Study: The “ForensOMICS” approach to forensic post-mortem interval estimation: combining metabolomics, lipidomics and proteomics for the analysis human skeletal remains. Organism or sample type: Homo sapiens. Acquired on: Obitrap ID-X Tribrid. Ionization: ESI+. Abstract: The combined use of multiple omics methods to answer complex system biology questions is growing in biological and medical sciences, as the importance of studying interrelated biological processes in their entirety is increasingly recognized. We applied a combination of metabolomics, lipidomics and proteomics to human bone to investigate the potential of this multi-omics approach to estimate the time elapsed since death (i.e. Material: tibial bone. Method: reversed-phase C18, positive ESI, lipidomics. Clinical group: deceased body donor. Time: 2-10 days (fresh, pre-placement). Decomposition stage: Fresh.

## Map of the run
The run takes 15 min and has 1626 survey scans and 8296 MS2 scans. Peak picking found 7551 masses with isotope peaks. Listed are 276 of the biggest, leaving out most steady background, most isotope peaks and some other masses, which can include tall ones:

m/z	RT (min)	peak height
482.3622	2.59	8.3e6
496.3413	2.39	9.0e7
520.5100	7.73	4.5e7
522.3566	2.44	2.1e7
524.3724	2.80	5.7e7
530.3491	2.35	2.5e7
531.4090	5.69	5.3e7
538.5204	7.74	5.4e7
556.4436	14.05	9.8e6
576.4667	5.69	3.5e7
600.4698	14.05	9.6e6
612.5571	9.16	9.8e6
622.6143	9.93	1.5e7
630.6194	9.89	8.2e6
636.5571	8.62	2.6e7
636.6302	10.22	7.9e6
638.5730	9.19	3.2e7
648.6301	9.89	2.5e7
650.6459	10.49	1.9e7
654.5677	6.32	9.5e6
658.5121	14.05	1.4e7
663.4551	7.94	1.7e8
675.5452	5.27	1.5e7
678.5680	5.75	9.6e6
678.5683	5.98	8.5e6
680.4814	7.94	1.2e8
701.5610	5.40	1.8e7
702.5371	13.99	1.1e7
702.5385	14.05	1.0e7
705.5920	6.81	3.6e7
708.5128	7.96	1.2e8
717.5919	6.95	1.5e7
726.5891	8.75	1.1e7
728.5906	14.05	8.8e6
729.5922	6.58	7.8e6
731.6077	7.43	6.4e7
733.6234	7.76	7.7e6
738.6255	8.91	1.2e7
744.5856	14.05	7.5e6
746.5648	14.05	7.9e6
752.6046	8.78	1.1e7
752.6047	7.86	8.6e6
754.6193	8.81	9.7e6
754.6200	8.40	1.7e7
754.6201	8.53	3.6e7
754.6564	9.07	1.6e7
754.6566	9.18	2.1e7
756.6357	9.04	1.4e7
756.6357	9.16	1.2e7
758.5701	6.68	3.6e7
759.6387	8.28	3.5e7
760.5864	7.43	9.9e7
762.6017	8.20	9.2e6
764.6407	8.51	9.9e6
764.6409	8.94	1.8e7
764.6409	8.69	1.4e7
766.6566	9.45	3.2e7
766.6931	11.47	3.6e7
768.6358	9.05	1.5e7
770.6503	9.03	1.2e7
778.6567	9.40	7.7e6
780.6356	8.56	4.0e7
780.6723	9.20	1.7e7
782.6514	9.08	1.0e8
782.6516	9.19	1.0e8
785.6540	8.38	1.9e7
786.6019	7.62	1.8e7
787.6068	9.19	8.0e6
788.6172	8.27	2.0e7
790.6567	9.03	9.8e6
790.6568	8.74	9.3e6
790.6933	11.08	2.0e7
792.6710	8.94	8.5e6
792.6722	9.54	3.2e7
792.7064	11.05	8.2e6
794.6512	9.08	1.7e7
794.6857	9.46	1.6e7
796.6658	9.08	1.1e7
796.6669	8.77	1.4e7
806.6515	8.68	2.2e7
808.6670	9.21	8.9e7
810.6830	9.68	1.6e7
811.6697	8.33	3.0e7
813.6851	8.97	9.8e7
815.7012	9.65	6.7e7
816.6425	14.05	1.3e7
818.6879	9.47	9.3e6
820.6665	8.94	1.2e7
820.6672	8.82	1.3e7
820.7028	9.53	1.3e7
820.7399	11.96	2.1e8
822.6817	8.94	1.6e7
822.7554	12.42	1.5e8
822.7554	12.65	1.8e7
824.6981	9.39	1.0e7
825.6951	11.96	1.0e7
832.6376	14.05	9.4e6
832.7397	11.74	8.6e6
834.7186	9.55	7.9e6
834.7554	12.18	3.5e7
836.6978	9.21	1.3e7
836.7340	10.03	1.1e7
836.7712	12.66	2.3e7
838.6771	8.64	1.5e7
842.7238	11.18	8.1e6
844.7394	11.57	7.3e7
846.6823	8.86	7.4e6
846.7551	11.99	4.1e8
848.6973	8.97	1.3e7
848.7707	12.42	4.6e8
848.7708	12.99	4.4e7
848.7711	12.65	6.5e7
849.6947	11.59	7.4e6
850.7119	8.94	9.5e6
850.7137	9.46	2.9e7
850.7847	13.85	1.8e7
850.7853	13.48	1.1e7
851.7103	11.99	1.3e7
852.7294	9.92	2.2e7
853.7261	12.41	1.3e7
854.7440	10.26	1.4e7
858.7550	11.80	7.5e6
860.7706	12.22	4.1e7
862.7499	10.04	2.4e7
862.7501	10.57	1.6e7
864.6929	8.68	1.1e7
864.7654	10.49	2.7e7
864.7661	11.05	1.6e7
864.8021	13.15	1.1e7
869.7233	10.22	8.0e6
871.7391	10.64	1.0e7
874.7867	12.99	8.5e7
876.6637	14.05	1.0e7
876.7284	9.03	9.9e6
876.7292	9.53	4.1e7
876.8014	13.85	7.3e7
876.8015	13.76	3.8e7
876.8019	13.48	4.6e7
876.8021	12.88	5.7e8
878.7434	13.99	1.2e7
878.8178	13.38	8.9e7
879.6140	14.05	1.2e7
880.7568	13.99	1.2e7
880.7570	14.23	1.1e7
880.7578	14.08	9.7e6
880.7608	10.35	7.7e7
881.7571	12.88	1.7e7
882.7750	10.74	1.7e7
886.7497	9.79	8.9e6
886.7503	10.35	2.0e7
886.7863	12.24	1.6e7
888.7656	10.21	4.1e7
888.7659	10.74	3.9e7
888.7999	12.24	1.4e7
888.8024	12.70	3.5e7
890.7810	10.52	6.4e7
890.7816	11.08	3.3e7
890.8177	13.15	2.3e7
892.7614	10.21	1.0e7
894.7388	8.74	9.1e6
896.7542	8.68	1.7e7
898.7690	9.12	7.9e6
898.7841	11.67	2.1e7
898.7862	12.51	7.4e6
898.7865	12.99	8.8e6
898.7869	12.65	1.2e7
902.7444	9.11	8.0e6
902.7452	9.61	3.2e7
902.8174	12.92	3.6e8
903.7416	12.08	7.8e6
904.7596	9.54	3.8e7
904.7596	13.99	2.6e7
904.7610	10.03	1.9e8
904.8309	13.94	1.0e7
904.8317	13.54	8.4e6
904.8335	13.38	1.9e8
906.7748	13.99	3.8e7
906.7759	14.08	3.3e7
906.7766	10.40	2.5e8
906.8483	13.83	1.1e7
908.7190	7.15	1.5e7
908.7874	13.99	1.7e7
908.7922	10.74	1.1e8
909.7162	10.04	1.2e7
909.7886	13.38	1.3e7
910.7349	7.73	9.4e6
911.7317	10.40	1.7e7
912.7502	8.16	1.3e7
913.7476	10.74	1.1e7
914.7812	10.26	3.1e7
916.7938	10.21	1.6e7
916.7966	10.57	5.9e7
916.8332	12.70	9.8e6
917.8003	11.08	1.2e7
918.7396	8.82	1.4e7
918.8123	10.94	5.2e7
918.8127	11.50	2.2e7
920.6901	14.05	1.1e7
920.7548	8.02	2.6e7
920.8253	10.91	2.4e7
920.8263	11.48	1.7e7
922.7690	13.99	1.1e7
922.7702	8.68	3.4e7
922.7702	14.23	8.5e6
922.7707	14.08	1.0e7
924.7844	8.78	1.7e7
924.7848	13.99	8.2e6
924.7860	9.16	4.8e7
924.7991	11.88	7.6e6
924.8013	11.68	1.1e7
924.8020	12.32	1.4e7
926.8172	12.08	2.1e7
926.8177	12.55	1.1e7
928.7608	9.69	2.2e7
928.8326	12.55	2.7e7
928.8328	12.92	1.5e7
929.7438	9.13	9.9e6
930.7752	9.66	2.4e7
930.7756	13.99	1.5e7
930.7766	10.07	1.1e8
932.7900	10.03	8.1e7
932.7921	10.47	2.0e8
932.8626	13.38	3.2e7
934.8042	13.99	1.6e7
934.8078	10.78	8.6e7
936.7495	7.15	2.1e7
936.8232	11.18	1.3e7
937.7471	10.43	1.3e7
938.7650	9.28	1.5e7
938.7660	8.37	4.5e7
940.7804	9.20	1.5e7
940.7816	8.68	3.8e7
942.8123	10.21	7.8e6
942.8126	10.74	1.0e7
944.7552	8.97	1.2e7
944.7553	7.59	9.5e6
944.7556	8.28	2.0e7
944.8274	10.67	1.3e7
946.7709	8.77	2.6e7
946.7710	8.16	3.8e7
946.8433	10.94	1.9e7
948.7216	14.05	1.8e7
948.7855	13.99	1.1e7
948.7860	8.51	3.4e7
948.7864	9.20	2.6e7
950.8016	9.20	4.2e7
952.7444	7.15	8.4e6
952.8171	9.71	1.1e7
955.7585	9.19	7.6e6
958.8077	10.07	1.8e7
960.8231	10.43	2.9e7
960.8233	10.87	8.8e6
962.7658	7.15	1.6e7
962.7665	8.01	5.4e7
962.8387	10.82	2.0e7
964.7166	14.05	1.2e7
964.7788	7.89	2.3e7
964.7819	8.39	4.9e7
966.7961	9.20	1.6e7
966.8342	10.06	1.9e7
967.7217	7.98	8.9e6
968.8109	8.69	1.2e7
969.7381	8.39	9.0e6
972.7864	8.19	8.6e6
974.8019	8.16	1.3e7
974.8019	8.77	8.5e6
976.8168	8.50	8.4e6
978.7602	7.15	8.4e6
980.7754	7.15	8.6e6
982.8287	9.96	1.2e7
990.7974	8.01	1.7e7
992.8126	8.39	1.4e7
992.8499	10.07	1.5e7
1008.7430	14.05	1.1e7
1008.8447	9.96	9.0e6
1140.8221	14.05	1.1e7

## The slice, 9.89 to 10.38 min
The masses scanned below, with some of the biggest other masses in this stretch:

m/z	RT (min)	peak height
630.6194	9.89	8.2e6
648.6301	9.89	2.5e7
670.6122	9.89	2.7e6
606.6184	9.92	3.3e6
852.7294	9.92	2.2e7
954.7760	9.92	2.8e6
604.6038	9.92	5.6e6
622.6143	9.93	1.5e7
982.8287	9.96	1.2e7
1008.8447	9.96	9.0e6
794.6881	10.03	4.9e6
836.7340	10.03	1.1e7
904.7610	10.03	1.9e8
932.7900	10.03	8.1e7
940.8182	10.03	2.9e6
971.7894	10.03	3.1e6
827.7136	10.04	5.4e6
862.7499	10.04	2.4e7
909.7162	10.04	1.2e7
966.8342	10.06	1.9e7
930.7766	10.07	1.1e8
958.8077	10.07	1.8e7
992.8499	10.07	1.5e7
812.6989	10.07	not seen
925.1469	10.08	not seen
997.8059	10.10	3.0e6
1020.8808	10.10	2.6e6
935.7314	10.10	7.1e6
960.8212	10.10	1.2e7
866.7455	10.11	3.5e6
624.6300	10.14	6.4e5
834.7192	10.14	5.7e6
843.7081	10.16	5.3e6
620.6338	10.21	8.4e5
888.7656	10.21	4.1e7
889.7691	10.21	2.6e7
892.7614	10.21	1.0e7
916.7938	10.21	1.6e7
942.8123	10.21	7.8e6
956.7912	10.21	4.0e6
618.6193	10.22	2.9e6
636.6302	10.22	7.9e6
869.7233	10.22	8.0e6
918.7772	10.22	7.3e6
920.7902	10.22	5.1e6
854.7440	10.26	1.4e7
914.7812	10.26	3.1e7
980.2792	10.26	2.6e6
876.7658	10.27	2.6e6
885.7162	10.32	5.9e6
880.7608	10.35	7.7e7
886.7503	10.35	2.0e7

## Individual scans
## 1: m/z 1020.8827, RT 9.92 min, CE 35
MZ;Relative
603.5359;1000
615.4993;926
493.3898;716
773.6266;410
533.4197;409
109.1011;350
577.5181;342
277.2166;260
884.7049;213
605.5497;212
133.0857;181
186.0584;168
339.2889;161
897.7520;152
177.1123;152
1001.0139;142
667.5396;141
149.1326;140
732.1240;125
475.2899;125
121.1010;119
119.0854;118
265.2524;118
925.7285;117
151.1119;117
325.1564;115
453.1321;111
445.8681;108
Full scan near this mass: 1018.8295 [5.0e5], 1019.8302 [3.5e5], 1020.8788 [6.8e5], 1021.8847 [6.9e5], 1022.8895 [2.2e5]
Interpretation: Fragments with one fitting formula: 151.1119 C10H15O+, 149.1326 C11H17+, 119.0854 C9H11+, 109.1011 C8H13+.

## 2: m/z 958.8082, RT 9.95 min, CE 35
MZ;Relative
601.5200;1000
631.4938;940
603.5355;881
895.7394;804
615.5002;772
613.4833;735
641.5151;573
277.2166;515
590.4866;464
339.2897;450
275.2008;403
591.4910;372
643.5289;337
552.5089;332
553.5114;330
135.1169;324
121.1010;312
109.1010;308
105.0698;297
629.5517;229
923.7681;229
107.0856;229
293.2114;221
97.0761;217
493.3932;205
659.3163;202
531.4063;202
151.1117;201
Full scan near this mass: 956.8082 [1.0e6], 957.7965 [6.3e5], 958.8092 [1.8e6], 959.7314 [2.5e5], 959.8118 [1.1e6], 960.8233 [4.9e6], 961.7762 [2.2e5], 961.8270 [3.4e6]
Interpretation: Tentative composition C59H108NO8+. (p = 0.58).
Peak assignments:
  105.0698: C8H9+
  107.0856: C8H11+
  109.1010: C8H13+
  151.1117: C10H15O+
  275.2008: C18H27O2+
  277.2166: C18H29O2+
  293.2114: C18H29O3+
  339.2897: C21H39O3+
  493.3932: C33H51NO2+•
  531.4063: C33H55O5+
  601.5200: C39H69O4+
  603.5355: C39H71O4+
  613.4833: C39H65O5+
  615.5002: C39H67O5+
  629.5517: C41H73O4+
  631.4938: C39H67O6+
  641.5151: C41H69O5+
  643.5289: C41H71O5+
  895.7394: C57H99O7+
  923.7681: C59H103O7+ (H2O + NH3 lost)

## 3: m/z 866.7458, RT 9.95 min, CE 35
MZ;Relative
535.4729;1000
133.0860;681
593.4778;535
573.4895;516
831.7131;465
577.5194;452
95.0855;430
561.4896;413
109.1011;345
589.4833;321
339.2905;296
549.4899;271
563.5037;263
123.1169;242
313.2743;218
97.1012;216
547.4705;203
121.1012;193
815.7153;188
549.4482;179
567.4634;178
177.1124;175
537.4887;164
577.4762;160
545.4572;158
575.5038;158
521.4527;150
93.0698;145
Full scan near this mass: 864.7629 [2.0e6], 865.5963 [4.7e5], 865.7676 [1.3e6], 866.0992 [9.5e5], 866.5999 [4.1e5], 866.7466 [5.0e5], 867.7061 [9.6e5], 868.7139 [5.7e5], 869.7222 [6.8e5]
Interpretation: Tentative composition C52H100NO8+. The spectrum may be mixed.
Peak assignments:
  93.0698: C7H9+
  95.0855: C7H11+
  97.1012: C7H13+
  109.1011: C8H13+
  123.1169: C9H15+
  313.2743: C19H37O3+
  339.2905: C21H39O3+
  535.4729: C34H63O4+
  537.4887: C34H65O4+
  547.4705: C35H63O4+
  549.4899: C35H65O4+
  561.4896: C36H65O4+
  563.5037: C36H67O4+
  567.4634: C34H63O6+
  575.5038: C37H67O4+
  577.5194: C37H69O4+
  593.4778: C36H65O6+

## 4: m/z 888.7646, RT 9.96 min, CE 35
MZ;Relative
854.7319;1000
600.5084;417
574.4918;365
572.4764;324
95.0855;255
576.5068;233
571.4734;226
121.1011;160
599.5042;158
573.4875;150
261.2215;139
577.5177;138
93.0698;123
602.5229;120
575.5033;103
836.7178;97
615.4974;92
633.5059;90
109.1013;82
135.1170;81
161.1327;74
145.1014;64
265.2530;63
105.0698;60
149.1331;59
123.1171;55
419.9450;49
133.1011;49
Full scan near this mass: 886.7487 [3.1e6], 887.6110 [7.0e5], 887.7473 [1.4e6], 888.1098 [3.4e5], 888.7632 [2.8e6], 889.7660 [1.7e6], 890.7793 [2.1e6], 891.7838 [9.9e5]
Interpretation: Tentative composition C55H102NO7+.
Peak assignments:
  93.0698: C7H9+
  95.0855: C7H11+
  105.0698: C8H9+
  109.1013: C8H13+
  123.1171: C9H15+
  145.1014: C11H13+
  149.1331: C11H17+
  161.1327: C12H17+
  261.2215: C18H29O+
  265.2530: C18H33O+
  571.4734: C37H63O4+
  573.4875: C37H65O4+
  575.5033: C37H67O4+
  577.5177: C37H69O4+
  599.5042: C39H67O4+
  600.5084: C39H68O4+•
  615.4974: C39H67O5+
  633.5059: C39H69O6+
  854.7319: C55H98O6+•

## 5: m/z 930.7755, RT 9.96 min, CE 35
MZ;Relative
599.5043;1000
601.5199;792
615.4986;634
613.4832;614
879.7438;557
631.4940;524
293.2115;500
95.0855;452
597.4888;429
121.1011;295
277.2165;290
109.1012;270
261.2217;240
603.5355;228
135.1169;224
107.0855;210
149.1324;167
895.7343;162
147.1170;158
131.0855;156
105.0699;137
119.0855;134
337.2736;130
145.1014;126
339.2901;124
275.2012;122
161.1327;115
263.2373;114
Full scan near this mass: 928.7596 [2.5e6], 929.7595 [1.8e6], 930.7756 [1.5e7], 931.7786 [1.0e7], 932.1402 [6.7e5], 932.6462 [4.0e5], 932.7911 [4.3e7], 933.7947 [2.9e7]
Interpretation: Tentative composition C57H104NO8+.
Peak assignments:
  95.0855: C7H11+
  105.0699: C8H9+
  107.0855: C8H11+
  109.1012: C8H13+
  119.0855: C9H11+
  131.0855: C10H11+
  145.1014: C11H13+
  147.1170: C11H15+
  149.1324: C11H17+
  161.1327: C12H17+
  261.2217: C18H29O+
  263.2373: C18H31O+
  275.2012: C18H27O2+
  277.2165: C18H29O2+
  293.2115: C18H29O3+
  337.2736: C21H37O3+
  339.2901: C21H39O3+
  597.4888: C39H65O4+
  599.5043: C39H67O4+
  601.5199: C39H69O4+
  603.5355: C39H71O4+
  613.4832: C39H65O5+
  615.4986: C39H67O5+
  631.4940: C39H67O6+
  895.7343: C57H99O7+ (H2O + NH3 lost)

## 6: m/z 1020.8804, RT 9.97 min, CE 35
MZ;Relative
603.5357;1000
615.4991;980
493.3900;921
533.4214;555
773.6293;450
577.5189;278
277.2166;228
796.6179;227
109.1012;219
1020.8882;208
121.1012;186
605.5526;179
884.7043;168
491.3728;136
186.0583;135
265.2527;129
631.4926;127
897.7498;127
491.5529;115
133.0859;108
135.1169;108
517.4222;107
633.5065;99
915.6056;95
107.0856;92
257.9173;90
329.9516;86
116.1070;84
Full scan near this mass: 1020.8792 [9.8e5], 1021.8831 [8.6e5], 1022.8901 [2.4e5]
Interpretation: Fragments with one fitting formula: 116.1070 C6H14NO+, 109.1012 C8H13+, 107.0856 C8H11+.

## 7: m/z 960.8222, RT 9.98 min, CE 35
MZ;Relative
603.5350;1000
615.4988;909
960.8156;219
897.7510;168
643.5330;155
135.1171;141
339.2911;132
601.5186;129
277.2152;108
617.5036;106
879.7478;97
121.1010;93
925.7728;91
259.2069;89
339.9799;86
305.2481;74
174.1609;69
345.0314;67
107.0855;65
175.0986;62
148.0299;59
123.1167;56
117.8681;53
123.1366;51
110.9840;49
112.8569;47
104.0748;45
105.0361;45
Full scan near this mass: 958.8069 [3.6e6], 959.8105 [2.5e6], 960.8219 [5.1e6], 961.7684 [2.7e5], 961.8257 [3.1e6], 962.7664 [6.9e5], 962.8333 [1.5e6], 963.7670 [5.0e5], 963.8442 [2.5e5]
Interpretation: Tentative composition C59H110NO8+.
Peak assignments:
  107.0855: C8H11+
  123.1167: C9H15+
  277.2152: C18H29O2+
  305.2481: C20H33O2+
  339.2911: C24H37N+•
  601.5186: C39H69O4+
  603.5350: C39H71O4+
  615.4988: C39H67O5+
  897.7510: C57H101O7+
  960.8156: C59H110NO8+ (precursor)

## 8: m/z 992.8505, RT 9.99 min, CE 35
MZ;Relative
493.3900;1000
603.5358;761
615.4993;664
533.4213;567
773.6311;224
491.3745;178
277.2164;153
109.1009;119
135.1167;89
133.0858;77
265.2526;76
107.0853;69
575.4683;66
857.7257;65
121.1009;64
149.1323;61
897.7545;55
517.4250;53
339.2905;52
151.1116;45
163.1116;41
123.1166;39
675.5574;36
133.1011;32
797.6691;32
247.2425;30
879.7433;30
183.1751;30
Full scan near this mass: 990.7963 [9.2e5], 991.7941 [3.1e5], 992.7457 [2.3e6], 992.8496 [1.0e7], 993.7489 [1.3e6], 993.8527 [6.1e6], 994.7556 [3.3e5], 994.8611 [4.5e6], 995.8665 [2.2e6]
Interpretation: Fragments with one fitting formula: 149.1323 C11H17+, 109.1009 C8H13+, 107.0853 C8H11+.

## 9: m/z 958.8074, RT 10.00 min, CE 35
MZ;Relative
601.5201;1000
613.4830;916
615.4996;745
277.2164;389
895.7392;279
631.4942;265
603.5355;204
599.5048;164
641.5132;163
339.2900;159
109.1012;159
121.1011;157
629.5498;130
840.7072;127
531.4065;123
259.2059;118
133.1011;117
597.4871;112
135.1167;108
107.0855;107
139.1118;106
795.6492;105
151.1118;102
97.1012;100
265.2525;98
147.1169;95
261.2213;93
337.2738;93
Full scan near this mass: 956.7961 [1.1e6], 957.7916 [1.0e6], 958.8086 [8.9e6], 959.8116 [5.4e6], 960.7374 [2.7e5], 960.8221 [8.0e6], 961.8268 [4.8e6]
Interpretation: Ion C59H108NO8+, likely [M+NH4]+ of C59H104O8; structure open. (p = 0.86).
Peak assignments:
  97.1012: C7H13+
  107.0855: C8H11+
  109.1012: C8H13+
  139.1118: C9H15O+
  147.1169: C11H15+
  151.1118: C10H15O+
  259.2059: C18H27O+
  261.2213: C18H29O+
  265.2525: C18H33O+
  277.2164: C18H29O2+
  337.2738: C21H37O3+
  339.2900: C21H39O3+
  531.4065: C33H55O5+
  597.4871: C39H65O4+
  599.5048: C39H67O4+
  601.5201: C39H69O4+
  603.5355: C39H71O4+
  613.4830: C39H65O5+
  615.4996: C39H67O5+
  629.5498: C41H73O4+
  631.4942: C39H67O6+
  641.5132: C41H69O5+
  840.7072: C53H94NO6+
  895.7392: C57H99O7+

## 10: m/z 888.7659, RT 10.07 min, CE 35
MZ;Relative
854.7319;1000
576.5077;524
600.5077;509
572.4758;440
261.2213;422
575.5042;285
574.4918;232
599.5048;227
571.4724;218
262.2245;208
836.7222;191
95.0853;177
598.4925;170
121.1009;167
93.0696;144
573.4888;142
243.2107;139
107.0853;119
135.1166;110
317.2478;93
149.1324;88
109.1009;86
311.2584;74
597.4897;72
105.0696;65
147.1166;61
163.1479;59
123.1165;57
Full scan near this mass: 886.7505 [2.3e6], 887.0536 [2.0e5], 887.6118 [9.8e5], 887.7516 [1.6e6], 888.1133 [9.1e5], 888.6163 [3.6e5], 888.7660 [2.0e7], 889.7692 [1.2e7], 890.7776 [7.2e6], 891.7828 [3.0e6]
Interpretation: Tentative composition C55H102NO7+.
Peak assignments:
  93.0696: C7H9+
  95.0853: C7H11+
  105.0696: C8H9+
  107.0853: C8H11+
  109.1009: C8H13+
  123.1165: C9H15+
  147.1166: C11H15+
  149.1324: C11H17+
  163.1479: C12H19+
  243.2107: C18H27+
  261.2213: C18H29O+
  311.2584: C19H35O3+
  317.2478: C21H33O2+
  571.4724: C37H63O4+
  573.4888: C37H65O4+
  575.5042: C37H67O4+
  599.5048: C39H67O4+
  836.7222: C55H96O5+•
  854.7319: C55H98O6+•

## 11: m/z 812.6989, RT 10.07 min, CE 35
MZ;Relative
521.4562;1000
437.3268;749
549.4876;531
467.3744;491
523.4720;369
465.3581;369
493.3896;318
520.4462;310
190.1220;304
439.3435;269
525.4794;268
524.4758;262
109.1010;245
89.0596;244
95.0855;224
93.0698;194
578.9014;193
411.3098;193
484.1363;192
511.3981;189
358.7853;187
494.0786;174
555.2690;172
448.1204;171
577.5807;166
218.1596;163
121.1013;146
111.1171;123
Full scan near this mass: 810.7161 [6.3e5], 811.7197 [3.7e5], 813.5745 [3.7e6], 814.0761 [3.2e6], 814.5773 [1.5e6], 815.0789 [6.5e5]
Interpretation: Tentatively the lipid HexCer 42:0;O3 (C48H95NO9, [M+H-H2O]+). This scan alone may not settle the call. (p = 0.66).
Peak assignments:
  93.0698: C7H9+
  95.0855: C7H11+
  109.1010: C8H13+
  111.1171: C8H15+
  190.1220: C12H16NO+
  411.3098: C24H43O5+
  437.3268: C26H45O5+
  439.3435: C26H47O5+
  467.3744: C28H51O5+
  511.3981: C30H55O6+
  520.4462: C33H60O4+•
  521.4562: C33H61O4+
  523.4720: C33H63O4+
  549.4876: C35H65O4+

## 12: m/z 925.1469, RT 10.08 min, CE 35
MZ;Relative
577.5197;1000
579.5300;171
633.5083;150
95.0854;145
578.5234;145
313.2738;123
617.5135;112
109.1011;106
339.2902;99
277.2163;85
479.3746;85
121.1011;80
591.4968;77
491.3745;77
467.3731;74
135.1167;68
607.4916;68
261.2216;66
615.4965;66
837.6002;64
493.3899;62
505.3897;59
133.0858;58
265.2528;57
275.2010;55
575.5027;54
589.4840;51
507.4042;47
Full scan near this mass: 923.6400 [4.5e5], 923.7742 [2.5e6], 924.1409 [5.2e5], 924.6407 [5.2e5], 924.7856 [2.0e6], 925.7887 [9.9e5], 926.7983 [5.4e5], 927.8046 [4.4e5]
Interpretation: Fragments with one fitting formula: 109.1011 C8H13+, 95.0854 C7H11+.

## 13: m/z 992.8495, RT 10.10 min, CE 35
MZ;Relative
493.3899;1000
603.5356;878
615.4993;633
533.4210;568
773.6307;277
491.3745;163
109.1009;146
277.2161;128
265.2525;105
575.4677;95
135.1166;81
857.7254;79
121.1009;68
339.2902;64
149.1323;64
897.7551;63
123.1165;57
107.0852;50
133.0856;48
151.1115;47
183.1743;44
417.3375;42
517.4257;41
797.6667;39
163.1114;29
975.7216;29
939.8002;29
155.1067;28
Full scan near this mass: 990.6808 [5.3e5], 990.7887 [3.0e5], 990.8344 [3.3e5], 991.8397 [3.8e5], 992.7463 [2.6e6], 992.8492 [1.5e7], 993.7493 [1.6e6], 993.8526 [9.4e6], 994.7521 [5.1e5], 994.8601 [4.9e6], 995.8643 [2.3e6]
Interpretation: Fragments with one fitting formula: 149.1323 C11H17+, 123.1165 C9H15+, 109.1009 C8H13+.

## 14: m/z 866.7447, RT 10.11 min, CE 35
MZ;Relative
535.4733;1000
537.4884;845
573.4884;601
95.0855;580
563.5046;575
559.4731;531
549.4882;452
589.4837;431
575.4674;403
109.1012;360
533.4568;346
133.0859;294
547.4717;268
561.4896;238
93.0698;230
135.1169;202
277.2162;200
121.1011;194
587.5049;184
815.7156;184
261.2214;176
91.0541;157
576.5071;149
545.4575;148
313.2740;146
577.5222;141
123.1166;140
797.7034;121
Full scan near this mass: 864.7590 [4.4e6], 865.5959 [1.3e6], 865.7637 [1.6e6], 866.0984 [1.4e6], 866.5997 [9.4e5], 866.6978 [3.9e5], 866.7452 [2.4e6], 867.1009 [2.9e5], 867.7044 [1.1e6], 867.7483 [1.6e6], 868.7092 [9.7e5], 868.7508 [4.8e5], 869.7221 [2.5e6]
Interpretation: Tentative composition C52H100NO8+. The spectrum may be mixed.
Peak assignments:
  91.0541: C7H7+
  93.0698: C7H9+
  95.0855: C7H11+
  109.1012: C8H13+
  123.1166: C9H15+
  261.2214: C18H29O+
  277.2162: C18H29O2+
  313.2740: C19H37O3+
  533.4568: C34H61O4+
  535.4733: C34H63O4+
  537.4884: C34H65O4+
  547.4717: C35H63O4+
  549.4882: C35H65O4+
  561.4896: C36H65O4+
  563.5046: C36H67O4+

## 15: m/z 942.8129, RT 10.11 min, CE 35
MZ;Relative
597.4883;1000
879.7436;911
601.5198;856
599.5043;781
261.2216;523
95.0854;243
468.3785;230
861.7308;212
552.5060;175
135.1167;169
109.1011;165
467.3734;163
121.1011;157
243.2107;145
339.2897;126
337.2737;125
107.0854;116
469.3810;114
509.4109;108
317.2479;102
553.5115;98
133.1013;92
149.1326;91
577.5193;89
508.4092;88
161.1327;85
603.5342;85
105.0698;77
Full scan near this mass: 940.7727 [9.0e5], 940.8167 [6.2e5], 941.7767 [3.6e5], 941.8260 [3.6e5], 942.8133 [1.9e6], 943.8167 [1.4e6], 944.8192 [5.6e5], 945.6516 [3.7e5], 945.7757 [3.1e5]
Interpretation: Ion C59H108NO7+, likely [M+NH4]+ of C59H104O7; structure open. (p = 0.80).
Peak assignments:
  95.0854: C7H11+
  105.0698: C8H9+
  107.0854: C8H11+
  109.1011: C8H13+
  149.1326: C11H17+
  161.1327: C12H17+
  243.2107: C18H27+
  261.2216: C18H29O+
  317.2479: C21H33O2+
  337.2737: C21H37O3+
  339.2897: C21H39O3+
  467.3734: C28H51O5+
  577.5193: C37H69O4+
  597.4883: C39H65O4+
  599.5043: C39H67O4+
  601.5198: C39H69O4+
  603.5342: C39H71O4+
  861.7308: C57H97O5+
  879.7436: C57H99O6+

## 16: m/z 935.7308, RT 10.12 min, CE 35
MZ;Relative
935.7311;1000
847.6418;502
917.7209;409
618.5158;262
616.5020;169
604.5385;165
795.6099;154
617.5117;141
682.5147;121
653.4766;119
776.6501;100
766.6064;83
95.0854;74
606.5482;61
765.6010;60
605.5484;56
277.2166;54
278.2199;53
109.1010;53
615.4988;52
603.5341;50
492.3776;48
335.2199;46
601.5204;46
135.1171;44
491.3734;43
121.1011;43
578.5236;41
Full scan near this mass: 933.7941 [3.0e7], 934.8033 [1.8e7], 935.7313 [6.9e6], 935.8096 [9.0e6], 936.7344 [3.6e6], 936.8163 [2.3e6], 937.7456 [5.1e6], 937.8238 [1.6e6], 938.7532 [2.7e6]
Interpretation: Tentative composition C57H100NaO8+. The spectrum may be mixed.
Peak assignments:
  95.0854: C7H11+
  109.1010: C8H13+
  277.2166: C18H29O2+
  335.2199: C18H32NaO4+
  491.3734: C30H51O5+
  601.5204: C39H69O4+
  615.4988: C39H67O5+
  766.6064: C47H83NaO6+•
  847.6418: C52H88NaO7+ (C5H12O lost)
  917.7209: C57H98NaO7+ (H2O lost)
  935.7311: C57H100NaO8+ (precursor)

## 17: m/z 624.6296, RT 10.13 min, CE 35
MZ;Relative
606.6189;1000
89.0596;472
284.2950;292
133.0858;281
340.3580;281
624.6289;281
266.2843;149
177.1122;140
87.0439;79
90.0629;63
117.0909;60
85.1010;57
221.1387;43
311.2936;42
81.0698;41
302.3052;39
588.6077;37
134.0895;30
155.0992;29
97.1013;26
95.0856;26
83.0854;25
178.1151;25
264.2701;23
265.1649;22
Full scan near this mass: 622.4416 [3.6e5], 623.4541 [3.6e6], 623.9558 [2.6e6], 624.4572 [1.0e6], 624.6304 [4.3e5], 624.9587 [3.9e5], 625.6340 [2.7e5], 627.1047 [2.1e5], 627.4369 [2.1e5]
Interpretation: Ion C40H82NO3+, likely [M+H]+ of C40H81NO3; structure open. (p = 0.99). Likely class: Sphingolipids.
Peak assignments:
  81.0698: C6H9+
  85.1010: C6H13+
  87.0439: C4H7O2+
  117.0909: C6H13O2+
  266.2843: C18H36N+
  284.2950: C18H38NO+
  311.2936: C20H39O2+
  340.3580: C22H46NO+
  606.6189: C40H80NO2+ (H2O lost)
  624.6289: C40H82NO3+ (precursor)

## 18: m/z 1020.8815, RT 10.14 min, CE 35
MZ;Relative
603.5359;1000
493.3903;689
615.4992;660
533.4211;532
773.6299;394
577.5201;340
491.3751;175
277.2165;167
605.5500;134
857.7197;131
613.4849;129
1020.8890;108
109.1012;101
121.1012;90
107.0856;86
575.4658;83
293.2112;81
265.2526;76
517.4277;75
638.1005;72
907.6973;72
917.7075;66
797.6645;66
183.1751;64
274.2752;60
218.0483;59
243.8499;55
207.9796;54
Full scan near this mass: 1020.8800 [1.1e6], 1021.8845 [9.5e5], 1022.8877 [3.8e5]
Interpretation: Fragments with one fitting formula: 109.1012 C8H13+, 107.0856 C8H11+.

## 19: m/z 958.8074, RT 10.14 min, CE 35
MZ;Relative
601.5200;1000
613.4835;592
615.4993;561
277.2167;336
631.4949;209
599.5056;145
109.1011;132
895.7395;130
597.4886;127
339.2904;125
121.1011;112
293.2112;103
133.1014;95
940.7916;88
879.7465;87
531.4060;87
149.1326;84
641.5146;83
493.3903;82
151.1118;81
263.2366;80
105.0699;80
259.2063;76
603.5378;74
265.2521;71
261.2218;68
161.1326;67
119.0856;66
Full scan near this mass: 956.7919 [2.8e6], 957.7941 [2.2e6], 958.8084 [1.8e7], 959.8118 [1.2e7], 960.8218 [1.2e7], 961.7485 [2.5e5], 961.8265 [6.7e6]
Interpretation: Ion C59H108NO8+, likely [M+NH4]+ of C59H104O8; structure open. (p = 0.86).
Peak assignments:
  105.0699: C8H9+
  109.1011: C8H13+
  119.0856: C9H11+
  149.1326: C11H17+
  151.1118: C10H15O+
  161.1326: C12H17+
  259.2063: C18H27O+
  261.2218: C18H29O+
  263.2366: C18H31O+
  265.2521: C18H33O+
  277.2167: C18H29O2+
  293.2112: C18H29O3+
  339.2904: C21H39O3+
  493.3903: C30H53O5+
  531.4060: C33H55O5+
  597.4886: C39H65O4+
  599.5056: C39H67O4+
  601.5200: C39H69O4+
  613.4835: C39H65O5+
  615.4993: C39H67O5+
  631.4949: C39H67O6+
  641.5146: C41H69O5+
  879.7465: C57H99O6+
  895.7395: C57H99O7+

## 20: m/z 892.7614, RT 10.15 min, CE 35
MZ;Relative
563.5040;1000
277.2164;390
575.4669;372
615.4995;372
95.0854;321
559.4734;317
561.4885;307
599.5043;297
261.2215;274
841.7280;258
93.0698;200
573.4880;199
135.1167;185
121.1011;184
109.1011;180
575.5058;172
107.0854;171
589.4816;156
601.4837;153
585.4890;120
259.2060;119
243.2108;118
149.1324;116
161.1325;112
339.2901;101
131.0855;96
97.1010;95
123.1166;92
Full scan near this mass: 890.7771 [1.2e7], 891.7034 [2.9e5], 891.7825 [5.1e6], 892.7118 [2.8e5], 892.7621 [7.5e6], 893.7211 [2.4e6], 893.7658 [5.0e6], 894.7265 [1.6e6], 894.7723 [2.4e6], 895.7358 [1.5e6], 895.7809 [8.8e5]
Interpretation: Ion C54H102NO8+, likely [M+NH4]+ of C54H98O8; structure open. (p = 0.88). Likely class: Glycerolipids.
Peak assignments:
  93.0698: C7H9+
  95.0854: C7H11+
  97.1010: C7H13+
  107.0854: C8H11+
  109.1011: C8H13+
  123.1166: C9H15+
  131.0855: C10H11+
  149.1324: C11H17+
  161.1325: C12H17+
  243.2108: C18H27+
  259.2060: C18H27O+
  261.2215: C18H29O+
  277.2164: C18H29O2+
  339.2901: C21H39O3+
  559.4734: C36H63O4+
  561.4885: C36H65O4+
  563.5040: C36H67O4+
  573.4880: C37H65O4+
  575.4669: C36H63O5+
  575.5058: C37H67O4+
  589.4816: C37H65O5+

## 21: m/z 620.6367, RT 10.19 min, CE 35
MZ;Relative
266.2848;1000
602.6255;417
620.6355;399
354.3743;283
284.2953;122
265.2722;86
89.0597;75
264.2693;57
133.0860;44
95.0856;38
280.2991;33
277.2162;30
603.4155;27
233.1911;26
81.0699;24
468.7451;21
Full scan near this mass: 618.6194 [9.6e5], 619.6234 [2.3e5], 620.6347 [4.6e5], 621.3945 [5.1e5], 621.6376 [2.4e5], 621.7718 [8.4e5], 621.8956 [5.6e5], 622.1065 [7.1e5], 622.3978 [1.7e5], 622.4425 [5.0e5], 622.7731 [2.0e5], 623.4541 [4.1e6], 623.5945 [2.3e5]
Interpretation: The ion is C41H82NO2+. (p = 1.00). Likely class: Sphingolipids.
Peak assignments:
  264.2693: C18H34N+
  266.2848: C18H36N+
  284.2953: C18H38NO+
  354.3743: C23H48NO+
  602.6255: C41H80NO+ (H2O lost)
  620.6355: C41H82NO2+ (precursor)

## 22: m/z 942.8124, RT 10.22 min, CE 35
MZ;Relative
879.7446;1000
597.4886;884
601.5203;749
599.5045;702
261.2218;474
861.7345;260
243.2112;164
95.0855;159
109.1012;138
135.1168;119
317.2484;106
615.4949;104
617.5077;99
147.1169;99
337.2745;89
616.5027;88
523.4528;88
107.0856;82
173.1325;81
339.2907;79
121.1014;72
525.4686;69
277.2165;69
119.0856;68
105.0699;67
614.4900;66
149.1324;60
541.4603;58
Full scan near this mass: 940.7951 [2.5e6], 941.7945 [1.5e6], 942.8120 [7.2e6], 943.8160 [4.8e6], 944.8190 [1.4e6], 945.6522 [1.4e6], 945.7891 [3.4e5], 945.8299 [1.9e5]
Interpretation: Ion C59H108NO7+, likely [M+NH4]+ of C59H104O7; structure open. (p = 0.82).
Peak assignments:
  95.0855: C7H11+
  105.0699: C8H9+
  107.0856: C8H11+
  109.1012: C8H13+
  119.0856: C9H11+
  147.1169: C11H15+
  149.1324: C11H17+
  173.1325: C13H17+
  243.2112: C18H27+
  261.2218: C18H29O+
  277.2165: C18H29O2+
  317.2484: C21H33O2+
  337.2745: C21H37O3+
  339.2907: C21H39O3+
  523.4528: C36H59O2+
  525.4686: C36H61O2+
  541.4603: C36H61O3+
  597.4886: C39H65O4+
  599.5045: C39H67O4+
  601.5203: C39H69O4+
  861.7345: C57H97O5+
  879.7446: C57H99O6+

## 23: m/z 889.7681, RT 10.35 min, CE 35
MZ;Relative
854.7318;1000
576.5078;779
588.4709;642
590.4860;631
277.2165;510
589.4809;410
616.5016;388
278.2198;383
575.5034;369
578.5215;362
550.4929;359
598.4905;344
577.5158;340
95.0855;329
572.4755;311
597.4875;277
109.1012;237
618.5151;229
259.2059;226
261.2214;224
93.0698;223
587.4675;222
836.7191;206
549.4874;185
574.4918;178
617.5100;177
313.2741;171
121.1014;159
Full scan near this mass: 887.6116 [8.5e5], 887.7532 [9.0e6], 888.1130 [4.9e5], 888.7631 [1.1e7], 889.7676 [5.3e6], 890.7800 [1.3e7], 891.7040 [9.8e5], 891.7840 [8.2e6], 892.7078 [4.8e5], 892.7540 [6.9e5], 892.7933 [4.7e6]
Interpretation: Tentative composition C55H102NO7+. The selected precursor is its M+1 isotope peak.

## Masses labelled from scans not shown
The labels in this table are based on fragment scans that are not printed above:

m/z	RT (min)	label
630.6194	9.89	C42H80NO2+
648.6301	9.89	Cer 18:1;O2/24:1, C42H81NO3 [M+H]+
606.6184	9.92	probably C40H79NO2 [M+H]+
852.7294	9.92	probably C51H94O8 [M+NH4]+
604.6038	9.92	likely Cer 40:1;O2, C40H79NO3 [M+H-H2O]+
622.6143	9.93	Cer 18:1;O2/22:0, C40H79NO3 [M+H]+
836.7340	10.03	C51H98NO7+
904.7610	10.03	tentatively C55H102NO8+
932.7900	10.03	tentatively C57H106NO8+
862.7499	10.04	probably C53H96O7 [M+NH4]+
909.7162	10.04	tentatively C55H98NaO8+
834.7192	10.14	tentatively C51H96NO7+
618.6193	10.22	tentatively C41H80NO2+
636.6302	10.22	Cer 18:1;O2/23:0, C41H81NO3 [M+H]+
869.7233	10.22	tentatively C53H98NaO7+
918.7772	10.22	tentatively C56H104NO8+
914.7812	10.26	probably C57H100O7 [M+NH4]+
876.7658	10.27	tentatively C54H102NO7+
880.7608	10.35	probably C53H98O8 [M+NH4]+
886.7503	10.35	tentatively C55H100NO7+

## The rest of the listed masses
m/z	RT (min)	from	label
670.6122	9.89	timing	probably [M+Na]+ of the molecule that gives 648.6301 (Cer 18:1;O2/24:1)
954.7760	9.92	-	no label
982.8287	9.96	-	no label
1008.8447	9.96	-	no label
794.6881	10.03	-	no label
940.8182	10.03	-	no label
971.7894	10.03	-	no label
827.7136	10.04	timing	probably [M+H-H2O]+ of the molecule that gives 862.7499 (C53H96O7)
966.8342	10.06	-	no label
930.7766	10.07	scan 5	tentatively C57H104NO8+
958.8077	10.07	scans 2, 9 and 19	probably C59H104O8 [M+NH4]+
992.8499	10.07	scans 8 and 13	no label
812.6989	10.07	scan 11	tentatively HexCer 42:0;O3, C48H95NO9 [M+H-H2O]+ (not in the survey scan, so doubtful)
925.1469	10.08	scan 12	no label
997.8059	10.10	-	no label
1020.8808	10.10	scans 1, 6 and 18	no label
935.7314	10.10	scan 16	tentatively C57H100NaO8+ (the spectrum may be mixed)
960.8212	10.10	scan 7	tentatively C59H110NO8+
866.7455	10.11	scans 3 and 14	tentatively C52H100NO8+ (the spectrum may be mixed)
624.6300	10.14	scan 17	probably C40H81NO3 [M+H]+
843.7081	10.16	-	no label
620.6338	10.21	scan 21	C41H82NO2+
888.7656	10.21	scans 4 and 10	tentatively C55H102NO7+
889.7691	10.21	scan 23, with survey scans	probably an isotope peak of 888.7656
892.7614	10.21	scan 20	probably C54H98O8 [M+NH4]+
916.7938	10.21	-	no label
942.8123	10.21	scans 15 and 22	probably C59H104O7 [M+NH4]+
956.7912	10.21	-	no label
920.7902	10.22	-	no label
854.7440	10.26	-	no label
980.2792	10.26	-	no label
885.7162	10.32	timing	probably [M+Na]+ of the molecule that gives 880.7608 (C53H98O8)

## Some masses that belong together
- At 9.89 min, 2 masses probably come from one molecule, Cer 18:1;O2/24:1 (C42H81NO3): 648.6301 [M+H]+ and 670.6122 [M+Na]+.
- At 10.04 min, 2 masses probably come from one molecule, C53H96O7: 862.7499 [M+NH4]+ and 827.7136 [M+H-H2O]+.
- At 10.35 min, 2 masses probably come from one molecule, C53H98O8: 880.7608 [M+NH4]+ and 885.7162 [M+Na]+.